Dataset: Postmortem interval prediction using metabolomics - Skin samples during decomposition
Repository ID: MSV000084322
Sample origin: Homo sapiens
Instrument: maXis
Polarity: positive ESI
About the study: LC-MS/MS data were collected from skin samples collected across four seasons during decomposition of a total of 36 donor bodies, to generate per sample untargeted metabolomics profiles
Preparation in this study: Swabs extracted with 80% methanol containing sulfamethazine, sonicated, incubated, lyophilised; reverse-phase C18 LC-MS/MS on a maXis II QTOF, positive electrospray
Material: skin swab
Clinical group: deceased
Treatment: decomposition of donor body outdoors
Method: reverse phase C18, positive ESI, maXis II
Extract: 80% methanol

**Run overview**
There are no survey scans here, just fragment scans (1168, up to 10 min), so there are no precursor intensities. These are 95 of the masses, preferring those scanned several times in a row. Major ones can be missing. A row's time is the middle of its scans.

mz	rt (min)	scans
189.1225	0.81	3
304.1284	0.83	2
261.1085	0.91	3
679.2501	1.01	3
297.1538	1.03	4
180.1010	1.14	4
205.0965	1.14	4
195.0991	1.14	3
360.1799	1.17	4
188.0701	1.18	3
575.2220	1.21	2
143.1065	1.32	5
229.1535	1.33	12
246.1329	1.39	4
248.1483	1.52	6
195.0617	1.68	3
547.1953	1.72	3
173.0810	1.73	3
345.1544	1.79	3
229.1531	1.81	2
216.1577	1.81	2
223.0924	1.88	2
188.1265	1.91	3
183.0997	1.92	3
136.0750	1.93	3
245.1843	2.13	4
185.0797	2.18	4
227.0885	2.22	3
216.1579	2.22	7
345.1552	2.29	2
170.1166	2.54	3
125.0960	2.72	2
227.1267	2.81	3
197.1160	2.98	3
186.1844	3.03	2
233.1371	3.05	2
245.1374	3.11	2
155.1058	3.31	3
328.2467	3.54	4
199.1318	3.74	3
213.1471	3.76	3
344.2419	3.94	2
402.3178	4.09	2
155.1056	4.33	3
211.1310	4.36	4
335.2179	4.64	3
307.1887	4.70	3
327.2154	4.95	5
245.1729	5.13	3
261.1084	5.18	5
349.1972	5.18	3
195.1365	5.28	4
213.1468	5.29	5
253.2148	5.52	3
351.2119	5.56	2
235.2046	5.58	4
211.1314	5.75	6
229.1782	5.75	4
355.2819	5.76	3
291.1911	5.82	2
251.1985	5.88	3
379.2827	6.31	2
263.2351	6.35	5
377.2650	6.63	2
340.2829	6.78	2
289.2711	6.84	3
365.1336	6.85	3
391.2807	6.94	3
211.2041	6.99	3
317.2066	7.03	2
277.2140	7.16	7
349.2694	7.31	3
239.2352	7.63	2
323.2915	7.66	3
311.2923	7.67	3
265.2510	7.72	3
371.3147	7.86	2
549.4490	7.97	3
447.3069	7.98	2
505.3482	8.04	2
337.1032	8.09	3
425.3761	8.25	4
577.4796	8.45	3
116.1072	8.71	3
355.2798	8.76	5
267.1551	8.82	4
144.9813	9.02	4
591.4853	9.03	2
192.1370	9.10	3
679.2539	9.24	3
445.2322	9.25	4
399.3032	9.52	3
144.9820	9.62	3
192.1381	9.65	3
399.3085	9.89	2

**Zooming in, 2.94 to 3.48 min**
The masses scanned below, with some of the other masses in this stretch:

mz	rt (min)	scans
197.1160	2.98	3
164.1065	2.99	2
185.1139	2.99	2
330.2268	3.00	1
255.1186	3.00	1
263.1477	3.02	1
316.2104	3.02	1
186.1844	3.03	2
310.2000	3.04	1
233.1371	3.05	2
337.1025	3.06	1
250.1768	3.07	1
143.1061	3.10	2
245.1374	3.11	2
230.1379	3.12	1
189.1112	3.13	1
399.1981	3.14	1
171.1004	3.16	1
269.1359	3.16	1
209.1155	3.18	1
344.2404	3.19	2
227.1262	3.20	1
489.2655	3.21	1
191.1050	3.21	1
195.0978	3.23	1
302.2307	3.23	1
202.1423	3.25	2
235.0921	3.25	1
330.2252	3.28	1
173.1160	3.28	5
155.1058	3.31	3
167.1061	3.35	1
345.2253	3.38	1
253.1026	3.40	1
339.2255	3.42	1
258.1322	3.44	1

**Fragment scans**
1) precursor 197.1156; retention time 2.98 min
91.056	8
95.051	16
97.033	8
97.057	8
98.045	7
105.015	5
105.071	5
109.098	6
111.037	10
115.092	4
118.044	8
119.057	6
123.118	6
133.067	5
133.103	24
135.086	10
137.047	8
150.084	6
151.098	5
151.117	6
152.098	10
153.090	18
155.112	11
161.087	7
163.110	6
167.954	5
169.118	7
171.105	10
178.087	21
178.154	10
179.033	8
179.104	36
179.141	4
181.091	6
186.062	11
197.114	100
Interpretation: Formula: undetermined. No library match.

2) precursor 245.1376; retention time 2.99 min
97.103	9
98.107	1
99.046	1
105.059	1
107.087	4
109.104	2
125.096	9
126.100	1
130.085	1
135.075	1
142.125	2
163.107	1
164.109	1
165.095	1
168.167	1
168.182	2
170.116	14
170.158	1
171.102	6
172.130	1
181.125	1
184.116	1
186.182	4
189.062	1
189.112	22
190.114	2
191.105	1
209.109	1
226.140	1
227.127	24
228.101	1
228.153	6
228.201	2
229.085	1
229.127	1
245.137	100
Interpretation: The ion is C12H21O5+. (p = 0.96).
Fragment ions:
- m/z 245.137 C12H21O5+ (precursor)
- m/z 227.127 C12H19O4+
- m/z 189.112 C9H17O4+
- m/z 171.102 C9H15O3+
- m/z 125.096 C8H13O+
- m/z 107.087 C8H11+
- m/z 97.103 C7H13+

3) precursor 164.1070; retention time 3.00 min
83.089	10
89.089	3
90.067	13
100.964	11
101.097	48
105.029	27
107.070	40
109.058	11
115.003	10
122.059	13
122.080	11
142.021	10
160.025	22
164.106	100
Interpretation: Tentative composition C10H14NO+.

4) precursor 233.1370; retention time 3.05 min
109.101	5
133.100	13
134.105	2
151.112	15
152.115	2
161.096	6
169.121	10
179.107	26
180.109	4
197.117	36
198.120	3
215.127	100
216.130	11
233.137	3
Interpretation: Likely formula C11H20O5 ([M+H]+, ion C11H21O5+). (p = 0.99).
Fragment ions:
- m/z 233.137 C11H21O5+ (precursor)
- m/z 215.127 C11H19O4+
- m/z 197.117 C11H17O3+
- m/z 179.107 C11H15O2+
- m/z 169.121 C10H17O2+
- m/z 161.096 C11H13O+
- m/z 151.112 C10H15O+
- m/z 133.100 C10H13+
- m/z 109.101 C8H13+
Chance of each structure for C11H20O5 [M+H]+:
- 3-hydroxyundecanedioic acid, O=C(O)CCCCCCCC(O)CC(=O)O (19%)
- not listed (81%)

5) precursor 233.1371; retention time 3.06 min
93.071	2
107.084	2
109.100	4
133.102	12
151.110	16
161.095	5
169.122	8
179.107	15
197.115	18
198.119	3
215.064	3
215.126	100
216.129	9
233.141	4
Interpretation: Likely formula C11H20O5 ([M+H]+, ion C11H21O5+). (p = 0.99).
Fragment ions:
- m/z 233.141 C11H21O5+ (precursor)
- m/z 215.126 C11H19O4+
- m/z 197.115 C11H17O3+
- m/z 179.107 C11H15O2+
- m/z 169.122 C10H17O2+
- m/z 161.095 C11H13O+
- m/z 151.110 C10H15O+
- m/z 133.102 C10H13+
- m/z 109.100 C8H13+
Chance of each structure for C11H20O5 [M+H]+:
- 3-hydroxyundecanedioic acid, O=C(O)CCCCCCCC(O)CC(=O)O (19%)
- not listed (81%)

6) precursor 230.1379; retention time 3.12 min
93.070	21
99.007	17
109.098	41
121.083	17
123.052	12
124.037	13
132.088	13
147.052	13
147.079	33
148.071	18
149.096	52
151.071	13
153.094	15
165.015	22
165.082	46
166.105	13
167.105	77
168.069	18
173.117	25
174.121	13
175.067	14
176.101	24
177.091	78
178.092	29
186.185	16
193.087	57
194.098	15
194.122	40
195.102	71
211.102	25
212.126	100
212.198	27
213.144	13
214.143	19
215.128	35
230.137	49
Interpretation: Tentative composition C11H20NO4+.

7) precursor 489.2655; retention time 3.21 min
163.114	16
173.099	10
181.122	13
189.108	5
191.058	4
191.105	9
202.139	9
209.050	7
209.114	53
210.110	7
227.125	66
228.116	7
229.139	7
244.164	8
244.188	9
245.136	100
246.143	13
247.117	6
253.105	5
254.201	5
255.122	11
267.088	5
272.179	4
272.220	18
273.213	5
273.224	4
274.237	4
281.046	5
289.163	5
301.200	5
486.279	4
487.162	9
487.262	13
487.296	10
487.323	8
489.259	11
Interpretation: The ion is C24H41O10+. This scan alone may not settle the call. (p = 0.94).
Fragment ions:
- m/z 301.200 C16H29O5+
- m/z 289.163 C14H25O6+
- m/z 267.088 C13H15O6+
- m/z 255.122 C13H19O5+
- m/z 253.105 C13H17O5+
- m/z 247.117 C11H19O6+
- m/z 245.136 C12H21O5+
- m/z 227.125 C12H19O4+
- m/z 191.105 C12H15O2+
- m/z 181.122 C11H17O2+

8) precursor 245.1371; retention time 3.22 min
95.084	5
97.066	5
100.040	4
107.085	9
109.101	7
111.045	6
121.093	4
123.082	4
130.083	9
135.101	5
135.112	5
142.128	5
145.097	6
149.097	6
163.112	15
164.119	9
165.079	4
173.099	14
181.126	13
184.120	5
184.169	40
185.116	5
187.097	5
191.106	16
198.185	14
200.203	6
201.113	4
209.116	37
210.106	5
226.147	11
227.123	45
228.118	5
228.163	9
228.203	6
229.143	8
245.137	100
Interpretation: The ion is C12H21O5+. This scan alone may not settle the call.

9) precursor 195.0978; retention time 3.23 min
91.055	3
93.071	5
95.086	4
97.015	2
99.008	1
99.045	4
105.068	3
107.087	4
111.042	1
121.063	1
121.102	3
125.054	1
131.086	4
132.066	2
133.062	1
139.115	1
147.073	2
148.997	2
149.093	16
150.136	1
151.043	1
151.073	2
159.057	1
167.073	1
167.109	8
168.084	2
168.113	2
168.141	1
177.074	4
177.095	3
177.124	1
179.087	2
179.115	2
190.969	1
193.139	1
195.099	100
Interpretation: Mass differences fit CH2O2 to 149.093. Small ions: 121.102 C9H13+, 107.087 C8H11+, 95.086 C7H11+, 93.071 C7H9+. Formula: undetermined. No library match.

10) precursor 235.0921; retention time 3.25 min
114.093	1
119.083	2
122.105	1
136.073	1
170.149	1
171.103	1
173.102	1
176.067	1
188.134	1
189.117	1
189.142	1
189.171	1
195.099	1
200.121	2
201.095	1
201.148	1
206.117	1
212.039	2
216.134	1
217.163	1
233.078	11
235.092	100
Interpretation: Tentative composition C11H16NaO4+. This scan alone may not settle the call.

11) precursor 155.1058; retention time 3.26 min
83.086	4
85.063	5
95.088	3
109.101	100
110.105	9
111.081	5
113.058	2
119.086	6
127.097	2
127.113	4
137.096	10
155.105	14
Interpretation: Likely formula C9H14O2 ([M+H]+, ion C9H15O2+). (p = 0.95).
Fragment ions:
- m/z 137.096 C9H13O+
- m/z 119.086 C9H11+
- m/z 111.081 C7H11O+
- m/z 109.101 C8H13+
Chance of each structure for C9H14O2 [M+H]+:
- 2-nonen-4-olide, CCCCCC1C=CC(=O)O1 (43%)
- 2-butan-2-yl-2,3-dihydropyran-6-one, CCC(C)C1CC=CC(=O)O1 (5%)
- 2-butyl-3-methyl-2H-furan-5-one, CCCCC1OC(=O)C=C1C (3%)
- not listed (49%)

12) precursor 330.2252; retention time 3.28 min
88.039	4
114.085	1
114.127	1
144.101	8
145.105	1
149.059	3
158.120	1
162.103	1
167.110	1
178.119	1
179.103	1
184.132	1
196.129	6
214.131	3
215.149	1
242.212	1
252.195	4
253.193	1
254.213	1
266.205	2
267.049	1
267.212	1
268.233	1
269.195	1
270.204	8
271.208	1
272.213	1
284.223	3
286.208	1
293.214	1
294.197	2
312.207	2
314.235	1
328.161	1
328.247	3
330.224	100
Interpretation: Tentative composition C17H32NO5+. (p = 0.57).
Fragment ions:
- m/z 330.224 C17H32NO5+ (precursor)
- m/z 284.223 C16H30NO3+
- m/z 270.204 C15H28NO3+
- m/z 254.213 C15H28NO2+
- m/z 252.195 C15H26NO2+
- m/z 242.212 C14H28NO2+
- m/z 184.132 C10H18NO2+
- m/z 149.059 C9H9O2+
- m/z 144.101 C7H14NO2+
- m/z 114.127 C7H16N+
- m/z 88.039 C3H6NO2+

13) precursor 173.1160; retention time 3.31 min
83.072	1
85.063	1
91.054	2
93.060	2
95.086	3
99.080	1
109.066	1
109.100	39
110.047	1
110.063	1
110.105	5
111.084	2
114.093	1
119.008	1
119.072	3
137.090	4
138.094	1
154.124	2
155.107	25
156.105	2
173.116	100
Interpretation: Likely formula C9H16O3 ([M+H]+, ion C9H17O3+). This scan alone may not settle the call. (p = 0.88).
Fragment ions:
- m/z 173.116 C9H17O3+ (precursor)
- m/z 155.107 C9H15O2+
- m/z 109.100 C8H13+
- m/z 95.086 C7H11+
- m/z 91.054 C7H7+

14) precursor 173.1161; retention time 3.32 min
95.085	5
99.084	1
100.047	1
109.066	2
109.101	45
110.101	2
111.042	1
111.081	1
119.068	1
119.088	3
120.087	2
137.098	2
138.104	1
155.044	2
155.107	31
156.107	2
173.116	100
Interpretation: Likely formula C9H16O3 ([M+H]+, ion C9H17O3+). (p = 0.94).
Fragment ions:
- m/z 173.116 C9H17O3+ (precursor)
- m/z 155.107 C9H15O2+
- m/z 109.101 C8H13+
- m/z 109.066 C7H9O+
- m/z 95.085 C7H11+

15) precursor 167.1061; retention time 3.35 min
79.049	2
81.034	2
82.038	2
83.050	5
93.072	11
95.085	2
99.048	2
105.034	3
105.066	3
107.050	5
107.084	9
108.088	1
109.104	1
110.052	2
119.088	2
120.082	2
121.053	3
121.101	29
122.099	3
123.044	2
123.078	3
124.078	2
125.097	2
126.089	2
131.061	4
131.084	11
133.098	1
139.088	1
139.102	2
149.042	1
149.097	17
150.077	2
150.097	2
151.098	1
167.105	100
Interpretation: Likely formula C10H14O2 ([M+H]+, ion C10H15O2+). (p = 0.92).
Fragment ions:
- m/z 167.105 C10H15O2+ (precursor)
- m/z 149.097 C10H13O+
- m/z 125.097 C8H13O+
- m/z 123.044 C7H7O2+
- m/z 121.101 C9H13+
- m/z 107.050 C7H7O+
- m/z 105.034 C7H5O+
- m/z 95.085 C7H11+
- m/z 93.072 C7H9+
- m/z 83.050 C5H7O+
- m/z 81.034 C5H5O+
Chance of each structure for C10H14O2 [M+H]+:
- Nepetalactone, CC1=COC(=O)C2C(C)CCC12 (23%)
- 6-Oxocamphor, CC12C(=O)CC(CC1=O)C2(C)C (9%)
- C=C(C)C1CC(=O)C2(C)OC2C1 (7%)
- not listed (61%)

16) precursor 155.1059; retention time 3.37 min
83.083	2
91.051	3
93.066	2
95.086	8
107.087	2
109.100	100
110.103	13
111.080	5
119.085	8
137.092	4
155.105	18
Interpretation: The ion is C9H15O2+. (p = 1.00).
Fragment ions:
- m/z 119.085 C9H11+
- m/z 111.080 C7H11O+
- m/z 109.100 C8H13+
- m/z 95.086 C7H11+

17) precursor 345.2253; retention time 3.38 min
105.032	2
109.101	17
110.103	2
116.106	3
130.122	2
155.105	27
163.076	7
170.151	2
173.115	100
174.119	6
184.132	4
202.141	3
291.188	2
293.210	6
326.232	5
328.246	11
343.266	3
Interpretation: The ion is C18H33O6+. (p = 0.96).
Fragment ions:
- m/z 173.115 C9H17O3+
- m/z 163.076 C10H11O2+
- m/z 155.105 C9H15O2+
- m/z 109.101 C8H13+

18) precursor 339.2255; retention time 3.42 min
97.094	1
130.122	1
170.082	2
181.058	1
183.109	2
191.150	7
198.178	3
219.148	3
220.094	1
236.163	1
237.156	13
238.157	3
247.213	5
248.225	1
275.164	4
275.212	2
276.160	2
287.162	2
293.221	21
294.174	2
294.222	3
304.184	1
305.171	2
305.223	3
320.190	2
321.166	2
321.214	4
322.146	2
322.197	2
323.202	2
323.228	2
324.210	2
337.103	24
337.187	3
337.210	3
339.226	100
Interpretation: Mass differences fit H2O to 321.214, CH2O2 to 293.221. Formula: undetermined. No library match.

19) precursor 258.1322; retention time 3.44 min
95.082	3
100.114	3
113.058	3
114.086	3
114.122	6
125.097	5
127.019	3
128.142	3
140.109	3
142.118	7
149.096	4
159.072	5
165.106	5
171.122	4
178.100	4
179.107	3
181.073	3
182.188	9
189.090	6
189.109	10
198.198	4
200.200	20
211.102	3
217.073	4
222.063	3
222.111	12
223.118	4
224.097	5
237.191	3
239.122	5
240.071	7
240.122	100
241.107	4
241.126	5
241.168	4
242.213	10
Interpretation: Tentative composition C12H20NO5+. (p = 0.54).
Fragment ions:
- m/z 240.122 C12H18NO4+
- m/z 222.111 C12H16NO3+
- m/z 125.097 C8H13O+

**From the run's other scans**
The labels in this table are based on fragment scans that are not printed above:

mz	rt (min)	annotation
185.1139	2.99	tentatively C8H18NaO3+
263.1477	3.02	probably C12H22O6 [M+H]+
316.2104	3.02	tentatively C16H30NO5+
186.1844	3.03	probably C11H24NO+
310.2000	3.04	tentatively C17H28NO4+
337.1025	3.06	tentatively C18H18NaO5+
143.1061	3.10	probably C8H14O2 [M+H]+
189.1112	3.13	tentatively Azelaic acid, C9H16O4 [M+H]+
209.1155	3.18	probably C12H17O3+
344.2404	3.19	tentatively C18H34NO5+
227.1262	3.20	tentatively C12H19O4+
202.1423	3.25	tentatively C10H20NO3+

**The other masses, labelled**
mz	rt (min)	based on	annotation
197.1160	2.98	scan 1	unassigned
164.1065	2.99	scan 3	tentatively C10H14NO+
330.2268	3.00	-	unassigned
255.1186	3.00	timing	probably [M+Na]+ of the molecule that gives 233.1371 (C11H20O5)
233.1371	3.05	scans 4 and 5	probably C11H20O5 [M+H]+
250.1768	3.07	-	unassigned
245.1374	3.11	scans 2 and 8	C12H21O5+
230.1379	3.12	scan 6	tentatively C11H20NO4+
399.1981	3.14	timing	probably [2M+Na]+ of the molecule that gives 189.1112 (tentatively Azelaic acid)
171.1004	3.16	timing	probably [M+H-H2O]+ of the molecule that gives 189.1112 (tentatively Azelaic acid)
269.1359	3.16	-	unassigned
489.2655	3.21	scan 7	probably C24H41O10+
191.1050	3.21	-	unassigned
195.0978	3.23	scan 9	unassigned
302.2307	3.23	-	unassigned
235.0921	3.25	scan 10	tentatively C11H16NaO4+
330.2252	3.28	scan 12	tentatively C17H32NO5+
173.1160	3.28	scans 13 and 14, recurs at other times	probably C9H16O3 [M+H]+ (perhaps background, or a peak's tail)
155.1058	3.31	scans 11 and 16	probably C9H14O2 [M+H]+
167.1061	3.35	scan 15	probably C10H14O2 [M+H]+
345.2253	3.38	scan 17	C18H33O6+
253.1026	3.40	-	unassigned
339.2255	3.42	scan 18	unassigned
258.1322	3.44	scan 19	tentatively C12H20NO5+

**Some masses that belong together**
- At 3.05 min, 2 masses probably come from one molecule, C11H20O5: 233.1371 [M+H]+ and 255.1186 [M+Na]+.
- At 3.13 min, 3 masses probably come from one molecule, tentatively Azelaic acid (C9H16O4): 189.1112 [M+H]+, 171.1004 [M+H-H2O]+ and 399.1981 [2M+Na]+.